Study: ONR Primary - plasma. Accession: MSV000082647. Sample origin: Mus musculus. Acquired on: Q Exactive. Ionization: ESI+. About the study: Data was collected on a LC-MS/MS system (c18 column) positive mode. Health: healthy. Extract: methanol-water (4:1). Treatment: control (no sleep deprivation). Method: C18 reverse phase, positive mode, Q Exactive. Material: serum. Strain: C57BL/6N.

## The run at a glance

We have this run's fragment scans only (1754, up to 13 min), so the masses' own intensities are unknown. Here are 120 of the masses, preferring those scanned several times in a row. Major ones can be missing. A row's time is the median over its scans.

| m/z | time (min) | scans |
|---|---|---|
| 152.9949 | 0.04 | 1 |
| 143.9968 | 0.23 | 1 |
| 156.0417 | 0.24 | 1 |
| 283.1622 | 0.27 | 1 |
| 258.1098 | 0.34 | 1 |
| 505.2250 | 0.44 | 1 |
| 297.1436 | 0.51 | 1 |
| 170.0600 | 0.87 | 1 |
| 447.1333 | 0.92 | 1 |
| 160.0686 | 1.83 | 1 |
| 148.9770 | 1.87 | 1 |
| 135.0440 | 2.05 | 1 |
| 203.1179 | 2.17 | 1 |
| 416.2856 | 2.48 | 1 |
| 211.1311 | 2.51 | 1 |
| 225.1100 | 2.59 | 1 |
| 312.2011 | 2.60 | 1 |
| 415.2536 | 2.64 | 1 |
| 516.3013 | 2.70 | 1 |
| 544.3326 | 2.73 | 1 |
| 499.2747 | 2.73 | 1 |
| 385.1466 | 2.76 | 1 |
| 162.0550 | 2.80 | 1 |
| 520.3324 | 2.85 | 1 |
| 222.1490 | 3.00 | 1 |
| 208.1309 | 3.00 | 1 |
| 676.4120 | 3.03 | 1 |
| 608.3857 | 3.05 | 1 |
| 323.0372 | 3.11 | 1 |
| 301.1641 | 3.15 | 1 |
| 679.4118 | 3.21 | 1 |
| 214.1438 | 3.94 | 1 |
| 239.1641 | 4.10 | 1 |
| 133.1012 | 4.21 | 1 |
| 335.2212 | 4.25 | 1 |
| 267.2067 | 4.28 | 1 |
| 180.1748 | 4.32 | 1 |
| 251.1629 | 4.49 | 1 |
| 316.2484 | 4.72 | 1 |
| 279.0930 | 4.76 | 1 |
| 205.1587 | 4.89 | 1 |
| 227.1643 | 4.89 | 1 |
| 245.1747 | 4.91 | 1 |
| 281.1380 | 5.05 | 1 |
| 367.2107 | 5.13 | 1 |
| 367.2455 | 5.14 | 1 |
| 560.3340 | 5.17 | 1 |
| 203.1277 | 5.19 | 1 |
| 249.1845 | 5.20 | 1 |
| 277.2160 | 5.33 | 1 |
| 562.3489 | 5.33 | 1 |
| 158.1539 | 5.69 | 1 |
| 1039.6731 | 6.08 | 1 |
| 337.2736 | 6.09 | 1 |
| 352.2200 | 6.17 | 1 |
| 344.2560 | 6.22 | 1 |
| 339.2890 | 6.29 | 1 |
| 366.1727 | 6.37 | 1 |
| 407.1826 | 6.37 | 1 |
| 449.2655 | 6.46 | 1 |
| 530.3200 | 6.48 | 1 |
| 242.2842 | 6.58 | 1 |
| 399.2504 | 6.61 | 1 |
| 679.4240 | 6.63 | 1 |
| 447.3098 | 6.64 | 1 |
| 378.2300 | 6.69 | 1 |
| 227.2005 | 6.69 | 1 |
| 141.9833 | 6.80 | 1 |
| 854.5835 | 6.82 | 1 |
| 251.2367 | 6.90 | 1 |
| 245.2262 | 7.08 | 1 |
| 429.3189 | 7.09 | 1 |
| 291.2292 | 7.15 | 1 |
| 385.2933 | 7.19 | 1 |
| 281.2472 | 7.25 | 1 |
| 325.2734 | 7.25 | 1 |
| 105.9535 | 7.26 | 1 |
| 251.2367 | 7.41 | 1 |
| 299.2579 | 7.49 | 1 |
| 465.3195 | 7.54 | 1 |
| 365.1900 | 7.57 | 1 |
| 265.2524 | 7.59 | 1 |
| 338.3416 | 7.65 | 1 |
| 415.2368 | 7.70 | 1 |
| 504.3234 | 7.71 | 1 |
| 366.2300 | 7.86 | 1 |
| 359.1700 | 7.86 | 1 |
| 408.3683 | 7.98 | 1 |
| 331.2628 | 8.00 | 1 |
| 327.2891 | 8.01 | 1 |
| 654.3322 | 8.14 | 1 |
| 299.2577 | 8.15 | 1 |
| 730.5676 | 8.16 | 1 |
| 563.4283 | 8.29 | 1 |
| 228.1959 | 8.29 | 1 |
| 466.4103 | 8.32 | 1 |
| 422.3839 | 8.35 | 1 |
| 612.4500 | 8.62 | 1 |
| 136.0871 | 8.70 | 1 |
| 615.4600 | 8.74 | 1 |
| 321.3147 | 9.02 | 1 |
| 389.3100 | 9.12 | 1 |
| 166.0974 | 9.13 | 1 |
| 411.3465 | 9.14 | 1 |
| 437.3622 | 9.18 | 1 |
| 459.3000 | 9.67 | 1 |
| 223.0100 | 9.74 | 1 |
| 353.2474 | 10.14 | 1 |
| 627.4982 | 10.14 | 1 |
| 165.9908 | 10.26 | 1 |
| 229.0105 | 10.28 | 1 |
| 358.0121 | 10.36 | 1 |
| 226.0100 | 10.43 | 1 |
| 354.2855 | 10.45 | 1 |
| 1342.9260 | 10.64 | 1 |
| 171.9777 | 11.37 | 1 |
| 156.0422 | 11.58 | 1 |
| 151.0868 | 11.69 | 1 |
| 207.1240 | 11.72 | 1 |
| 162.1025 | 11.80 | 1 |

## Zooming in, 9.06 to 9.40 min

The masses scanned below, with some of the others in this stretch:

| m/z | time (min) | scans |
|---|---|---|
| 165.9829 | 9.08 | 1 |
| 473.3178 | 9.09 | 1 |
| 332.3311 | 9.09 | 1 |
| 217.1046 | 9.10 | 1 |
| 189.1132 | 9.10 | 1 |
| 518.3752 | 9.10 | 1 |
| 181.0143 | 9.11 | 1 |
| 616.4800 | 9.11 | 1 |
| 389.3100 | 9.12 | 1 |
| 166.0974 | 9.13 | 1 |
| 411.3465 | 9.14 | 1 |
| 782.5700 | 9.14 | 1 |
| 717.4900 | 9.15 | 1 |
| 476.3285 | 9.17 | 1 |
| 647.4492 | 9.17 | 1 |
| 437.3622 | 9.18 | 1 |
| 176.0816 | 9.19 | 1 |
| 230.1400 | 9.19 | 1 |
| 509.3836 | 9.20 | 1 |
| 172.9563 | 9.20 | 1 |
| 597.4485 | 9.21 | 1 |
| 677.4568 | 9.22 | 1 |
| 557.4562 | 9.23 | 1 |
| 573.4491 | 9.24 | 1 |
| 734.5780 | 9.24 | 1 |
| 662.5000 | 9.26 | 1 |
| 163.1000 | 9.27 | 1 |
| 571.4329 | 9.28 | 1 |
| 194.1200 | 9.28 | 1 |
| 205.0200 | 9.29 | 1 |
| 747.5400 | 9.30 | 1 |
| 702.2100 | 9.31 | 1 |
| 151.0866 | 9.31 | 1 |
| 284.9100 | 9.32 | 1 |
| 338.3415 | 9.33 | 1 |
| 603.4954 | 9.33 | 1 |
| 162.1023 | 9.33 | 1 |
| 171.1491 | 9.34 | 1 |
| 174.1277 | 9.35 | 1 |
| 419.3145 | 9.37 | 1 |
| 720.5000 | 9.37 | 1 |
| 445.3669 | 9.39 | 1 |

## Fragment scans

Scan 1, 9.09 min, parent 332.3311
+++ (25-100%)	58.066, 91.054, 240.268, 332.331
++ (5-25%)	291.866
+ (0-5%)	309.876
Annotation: Tentatively Benzyl-dimethyl-tetradecylammonium, CCCCCCCCCCCCCC[N+](C)(C)Cc1ccccc1 or a related isomer (C23H42N, [M]+). Confidence 0.53. Class: Benzene and substituted derivatives.
Assigned peaks:
- 332.331 C23H42N+ precursor
- 240.268 C16H34N+ loss of C7H8
- 91.054 C7H7+
- 58.066 C3H8N+

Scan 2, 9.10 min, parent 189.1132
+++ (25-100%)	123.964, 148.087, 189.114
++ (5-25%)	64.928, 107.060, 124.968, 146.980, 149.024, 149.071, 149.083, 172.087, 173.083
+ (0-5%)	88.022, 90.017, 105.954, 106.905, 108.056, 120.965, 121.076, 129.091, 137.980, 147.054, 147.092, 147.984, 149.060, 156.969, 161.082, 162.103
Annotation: Ion formula C10H13N4+; adduct and structure open. This scan alone may not settle the call.

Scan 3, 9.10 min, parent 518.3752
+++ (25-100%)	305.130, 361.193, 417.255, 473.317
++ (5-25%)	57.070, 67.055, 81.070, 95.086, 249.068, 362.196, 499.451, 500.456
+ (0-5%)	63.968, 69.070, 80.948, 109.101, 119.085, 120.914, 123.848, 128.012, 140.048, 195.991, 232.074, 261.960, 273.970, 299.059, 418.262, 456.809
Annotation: Precursor loses C2H7N to 473.317. Small ions: 95.086 C7H11+, 81.070 C6H9+, 67.055 C5H7+, 57.070 C4H9+. Candidate ion formulas, none certain: C31H53NO3P+ 0.15. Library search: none.

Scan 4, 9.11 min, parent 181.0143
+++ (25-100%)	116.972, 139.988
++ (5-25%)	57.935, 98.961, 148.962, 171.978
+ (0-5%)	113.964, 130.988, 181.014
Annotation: Likely inorganic or metal-containing ion. Confidence 0.80.

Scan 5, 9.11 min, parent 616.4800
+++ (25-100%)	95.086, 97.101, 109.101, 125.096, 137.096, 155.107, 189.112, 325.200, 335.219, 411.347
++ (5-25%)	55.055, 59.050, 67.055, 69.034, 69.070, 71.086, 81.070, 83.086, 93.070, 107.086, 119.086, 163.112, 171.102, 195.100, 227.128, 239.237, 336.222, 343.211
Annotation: Tentative composition C34H66NO8+.
Assigned peaks:
- 411.347 C25H47O4+
- 343.211 C18H31O6+
- 325.200 C18H29O5+
- 239.237 C16H31O+
- 227.128 C12H19O4+
- 189.112 C9H17O4+
- 171.102 C9H15O3+
- 163.112 C11H15O+
- 155.107 C9H15O2+
- 137.096 C9H13O+
- 125.096 C8H13O+
- 119.086 C9H11+
- 109.101 C8H13+
- 107.086 C8H11+
- 97.101 C7H13+
- 95.086 C7H11+
- 93.070 C7H9+
- 83.086 C6H11+
- 81.070 C6H9+
- 71.086 C5H11+
- 69.070 C5H9+
- 69.034 C4H5O+
- 67.055 C5H7+
- 59.050 C3H7O+
- 55.055 C4H7+

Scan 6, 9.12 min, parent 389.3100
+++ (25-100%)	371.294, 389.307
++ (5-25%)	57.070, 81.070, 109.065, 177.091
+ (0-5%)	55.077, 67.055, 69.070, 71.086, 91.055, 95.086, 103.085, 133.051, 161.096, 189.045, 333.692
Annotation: Small ions: 133.051 C6H5N4+, 109.065 C7H9O+, 95.086 C7H11+, 91.055 C7H7+, 81.070 C6H9+, 71.086 C5H11+, 69.070 C5H9+, 67.055 C5H7+, 57.070 C4H9+. No formula scored well. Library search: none.

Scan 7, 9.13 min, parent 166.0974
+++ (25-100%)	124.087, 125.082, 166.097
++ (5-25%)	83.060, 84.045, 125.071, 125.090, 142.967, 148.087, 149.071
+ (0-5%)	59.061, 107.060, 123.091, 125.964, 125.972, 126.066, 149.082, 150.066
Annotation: Likely formula C8H11N3O ([M+H]+, ion C8H12N3O+). Confidence 0.87.
Assigned peaks:
- 166.097 C8H12N3O+ precursor
- 149.071 C8H9N2O+ loss of NH3
- 148.087 C8H10N3+ loss of H2O
- 126.066 C5H8N3O+ loss of C3H4
- 125.071 C6H9N2O+ loss of C2H3N
- 124.087 C6H10N3+ loss of C2H2O
- 107.060 C6H7N2+ loss of C2H5NO
- 84.045 C4H6NO+ loss of C4H6N2
- 83.060 C4H7N2+ loss of C4H5NO
Structure candidates for C8H11N3O [M+H]+, most likely first:
- N-(2,5-dimethylpyrimidin-4-yl)acetamide, CC(=O)Nc1nc(C)ncc1C (in silico) (0.09)
- CC(=O)Nc1cnc(C)nc1C (in silico) (0.04)
- CC(=O)Nc1nc(C)cnc1C (in silico) (0.04)
- other (0.83)

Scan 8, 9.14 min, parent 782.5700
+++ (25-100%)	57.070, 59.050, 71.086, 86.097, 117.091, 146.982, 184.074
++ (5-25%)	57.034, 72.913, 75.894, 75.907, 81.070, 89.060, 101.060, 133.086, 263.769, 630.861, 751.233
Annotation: Tentative composition C44H81NO8P+. Confidence 0.80. Class: Glycerophospholipids.
Assigned peaks:
- 184.074 C5H15NO4P+
- 117.091 C6H13O2+
- 101.060 C5H9O2+
- 86.097 C5H12N+
- 81.070 C6H9+
- 71.086 C5H11+
- 59.050 C3H7O+
- 57.070 C4H9+
- 57.034 C3H5O+

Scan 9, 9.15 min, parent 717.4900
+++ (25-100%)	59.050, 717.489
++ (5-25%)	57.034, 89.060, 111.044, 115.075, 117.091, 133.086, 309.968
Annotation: Small ions: 133.086 C6H13O3+, 117.091 C6H13O2+, 115.075 C6H11O2+, 111.044 C6H7O2+, 89.060 C4H9O2+, 59.050 C3H7O+, 57.034 C3H5O+. No formula scored well. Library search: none.

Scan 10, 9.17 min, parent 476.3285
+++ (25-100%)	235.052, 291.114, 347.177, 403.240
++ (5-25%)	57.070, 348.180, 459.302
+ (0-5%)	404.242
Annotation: [M+NH4]+ of C28H43O3P; best candidate, uncertain: bis(2,4-ditert-butylphenyl) hydrogen phosphite, CC(C)(C)c1ccc(OP(O)Oc2ccc(C(C)(C)C)cc2C(C)(C)C)c(C(C)(C)C)c1. Confidence 0.58. Class: Benzene and substituted derivatives.
Assigned peaks:
- 459.302 C28H44O3P+ loss of NH3
- 403.240 C24H36O3P+ loss of C4H11N
- 347.177 C20H28O3P+
- 291.114 C16H20O3P+
- 235.052 C12H12O3P+
- 57.070 C4H9+
Structure candidates for C28H43O3P [M+NH4]+, most likely first:
- bis(2,4-ditert-butylphenyl) hydrogen phosphite, CC(C)(C)c1ccc(OP(O)Oc2ccc(C(C)(C)C)cc2C(C)(C)C)c(C(C)(C)C)c1 (0.58)
- other (0.42)

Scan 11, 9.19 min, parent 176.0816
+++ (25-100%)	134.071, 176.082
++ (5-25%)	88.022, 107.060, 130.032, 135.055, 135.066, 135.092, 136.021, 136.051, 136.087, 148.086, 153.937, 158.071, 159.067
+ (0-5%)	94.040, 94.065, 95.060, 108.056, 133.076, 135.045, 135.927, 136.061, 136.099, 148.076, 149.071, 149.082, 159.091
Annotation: Tentative composition C9H10N3O+. Confidence 0.54.
Assigned peaks:
- 176.082 C9H10N3O+ precursor
- 158.071 C9H8N3+ loss of H2O
- 149.071 C8H9N2O+ loss of HCN
- 148.086 C8H10N3+ loss of CO
- 136.051 C6H6N3O+ loss of C3H4
- 135.055 C7H7N2O+ loss of C2H3N
- 134.071 C7H8N3+ loss of C2H2O
- 133.076 C8H9N2+ loss of HNCO
- 108.056 C5H6N3+ loss of C4H4O
- 107.060 C6H7N2+ loss of C3H3NO
- 95.060 C5H7N2+ loss of C4H3NO
- 94.065 C6H8N+ loss of C3H2N2O
- 94.040 C4H4N3+ loss of C5H6O

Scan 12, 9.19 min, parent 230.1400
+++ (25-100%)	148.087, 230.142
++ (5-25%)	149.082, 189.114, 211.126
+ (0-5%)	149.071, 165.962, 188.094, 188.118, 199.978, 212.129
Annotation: Precursor loses C3H6 to 188.094. Small ions: 149.082 C7H9N4+, 148.087 C8H10N3+. No formula scored well. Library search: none.

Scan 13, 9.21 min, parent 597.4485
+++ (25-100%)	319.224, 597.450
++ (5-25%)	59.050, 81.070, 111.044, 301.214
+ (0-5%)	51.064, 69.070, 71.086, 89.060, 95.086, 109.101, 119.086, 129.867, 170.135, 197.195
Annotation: Tentative composition C36H62NaO5+. This ion alone may not settle the call. Confidence 0.81.
Assigned peaks:
- 597.450 C36H62NaO5+ precursor
- 319.224 C18H32NaO3+
- 301.214 C18H30NaO2+
- 119.086 C9H11+
- 111.044 C6H7O2+
- 109.101 C8H13+
- 95.086 C7H11+
- 81.070 C6H9+
- 71.086 C5H11+
- 69.070 C5H9+
- 59.050 C3H7O+

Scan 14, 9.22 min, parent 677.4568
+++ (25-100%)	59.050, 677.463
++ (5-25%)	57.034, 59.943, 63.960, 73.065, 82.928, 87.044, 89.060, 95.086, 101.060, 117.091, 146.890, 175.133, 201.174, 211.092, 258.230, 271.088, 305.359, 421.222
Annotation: Tentative composition C37H66NaO9+. This scan alone may not settle the call. Confidence 0.74.
Assigned peaks:
- 677.463 C37H66NaO9+ precursor
- 175.133 C9H19O3+
- 117.091 C6H13O2+
- 101.060 C5H9O2+
- 95.086 C7H11+
- 87.044 C4H7O2+
- 73.065 C4H9O+
- 59.050 C3H7O+
- 57.034 C3H5O+

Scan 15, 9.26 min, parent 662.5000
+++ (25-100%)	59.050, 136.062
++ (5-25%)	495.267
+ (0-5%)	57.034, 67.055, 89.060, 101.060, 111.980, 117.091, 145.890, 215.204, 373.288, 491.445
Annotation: Small ions: 136.062 C5H6N5+, 59.050 C3H7O+. Candidate ion formulas, none certain: C40H64N5O3+ 0.10. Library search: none.

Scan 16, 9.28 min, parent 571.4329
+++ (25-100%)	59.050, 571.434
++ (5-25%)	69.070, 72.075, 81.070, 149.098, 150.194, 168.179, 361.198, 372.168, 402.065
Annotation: Small ions: 81.070 C6H9+, 69.070 C5H9+, 59.050 C3H7O+. No formula scored well. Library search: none.

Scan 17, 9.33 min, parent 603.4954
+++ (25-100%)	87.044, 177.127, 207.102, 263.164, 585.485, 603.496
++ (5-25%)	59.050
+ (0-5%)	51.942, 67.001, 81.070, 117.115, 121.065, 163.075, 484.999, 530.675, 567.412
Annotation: Precursor loses H2O to 585.485. Small ions: 121.065 C8H9O+, 87.044 C4H7O2+, 81.070 C6H9+, 59.050 C3H7O+. Candidate ion formulas, none certain: C36H68NaO5+ 0.49; C33H67N2O7+ 0.11. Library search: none.

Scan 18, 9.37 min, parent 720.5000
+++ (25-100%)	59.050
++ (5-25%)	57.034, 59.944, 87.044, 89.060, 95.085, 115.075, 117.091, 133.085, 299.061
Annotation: Small ions: 117.091 C6H13O2+, 115.075 C6H11O2+, 95.085 C7H11+, 89.060 C4H9O2+, 87.044 C4H7O2+, 59.050 C3H7O+, 57.034 C3H5O+. No formula scored well. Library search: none.

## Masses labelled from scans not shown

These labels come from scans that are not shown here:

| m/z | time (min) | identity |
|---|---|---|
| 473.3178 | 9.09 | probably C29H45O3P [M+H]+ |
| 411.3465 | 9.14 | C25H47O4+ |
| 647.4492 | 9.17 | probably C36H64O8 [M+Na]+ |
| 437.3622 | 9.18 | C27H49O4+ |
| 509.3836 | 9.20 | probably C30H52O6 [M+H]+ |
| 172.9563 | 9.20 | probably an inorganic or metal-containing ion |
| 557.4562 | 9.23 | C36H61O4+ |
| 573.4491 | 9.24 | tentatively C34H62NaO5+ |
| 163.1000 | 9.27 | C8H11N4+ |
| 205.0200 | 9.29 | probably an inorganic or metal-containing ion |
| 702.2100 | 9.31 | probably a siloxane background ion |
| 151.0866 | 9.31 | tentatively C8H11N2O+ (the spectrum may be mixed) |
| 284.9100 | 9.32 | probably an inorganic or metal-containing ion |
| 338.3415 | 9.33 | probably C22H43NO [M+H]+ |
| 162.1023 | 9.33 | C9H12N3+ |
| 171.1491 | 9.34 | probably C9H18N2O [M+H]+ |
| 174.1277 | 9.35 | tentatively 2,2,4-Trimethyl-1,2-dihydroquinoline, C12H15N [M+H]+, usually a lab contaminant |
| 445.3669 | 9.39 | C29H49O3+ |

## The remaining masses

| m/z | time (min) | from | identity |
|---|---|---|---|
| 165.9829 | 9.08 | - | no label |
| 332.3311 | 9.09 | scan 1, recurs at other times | tentatively Benzyl-dimethyl-tetradecylammonium or an isomer, C23H42N [M]+, usually a lab contaminant (perhaps background, or a peak's tail) |
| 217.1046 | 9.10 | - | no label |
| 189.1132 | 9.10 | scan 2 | probably C10H13N4+ |
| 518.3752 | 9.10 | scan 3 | no label |
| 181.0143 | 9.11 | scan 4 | probably an inorganic or metal-containing ion |
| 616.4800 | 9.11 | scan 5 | tentatively C34H66NO8+ |
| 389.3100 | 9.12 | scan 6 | no label |
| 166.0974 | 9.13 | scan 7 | probably C8H11N3O [M+H]+ |
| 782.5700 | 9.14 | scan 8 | tentatively C44H81NO8P+ |
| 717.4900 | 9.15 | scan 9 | no label |
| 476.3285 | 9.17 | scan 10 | tentatively bis(2,4-ditert-butylphenyl) hydrogen phosphite, C28H43O3P [M+NH4]+, usually a lab contaminant |
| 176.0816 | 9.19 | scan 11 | tentatively C9H10N3O+ |
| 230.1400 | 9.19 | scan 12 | no label |
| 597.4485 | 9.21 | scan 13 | tentatively C36H62NaO5+ |
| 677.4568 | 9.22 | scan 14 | tentatively C37H66NaO9+ |
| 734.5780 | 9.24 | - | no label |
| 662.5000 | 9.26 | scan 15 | no label |
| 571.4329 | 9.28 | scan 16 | no label |
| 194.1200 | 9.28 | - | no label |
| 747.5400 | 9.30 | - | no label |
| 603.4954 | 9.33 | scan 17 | no label |
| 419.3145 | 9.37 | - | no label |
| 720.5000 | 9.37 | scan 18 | no label |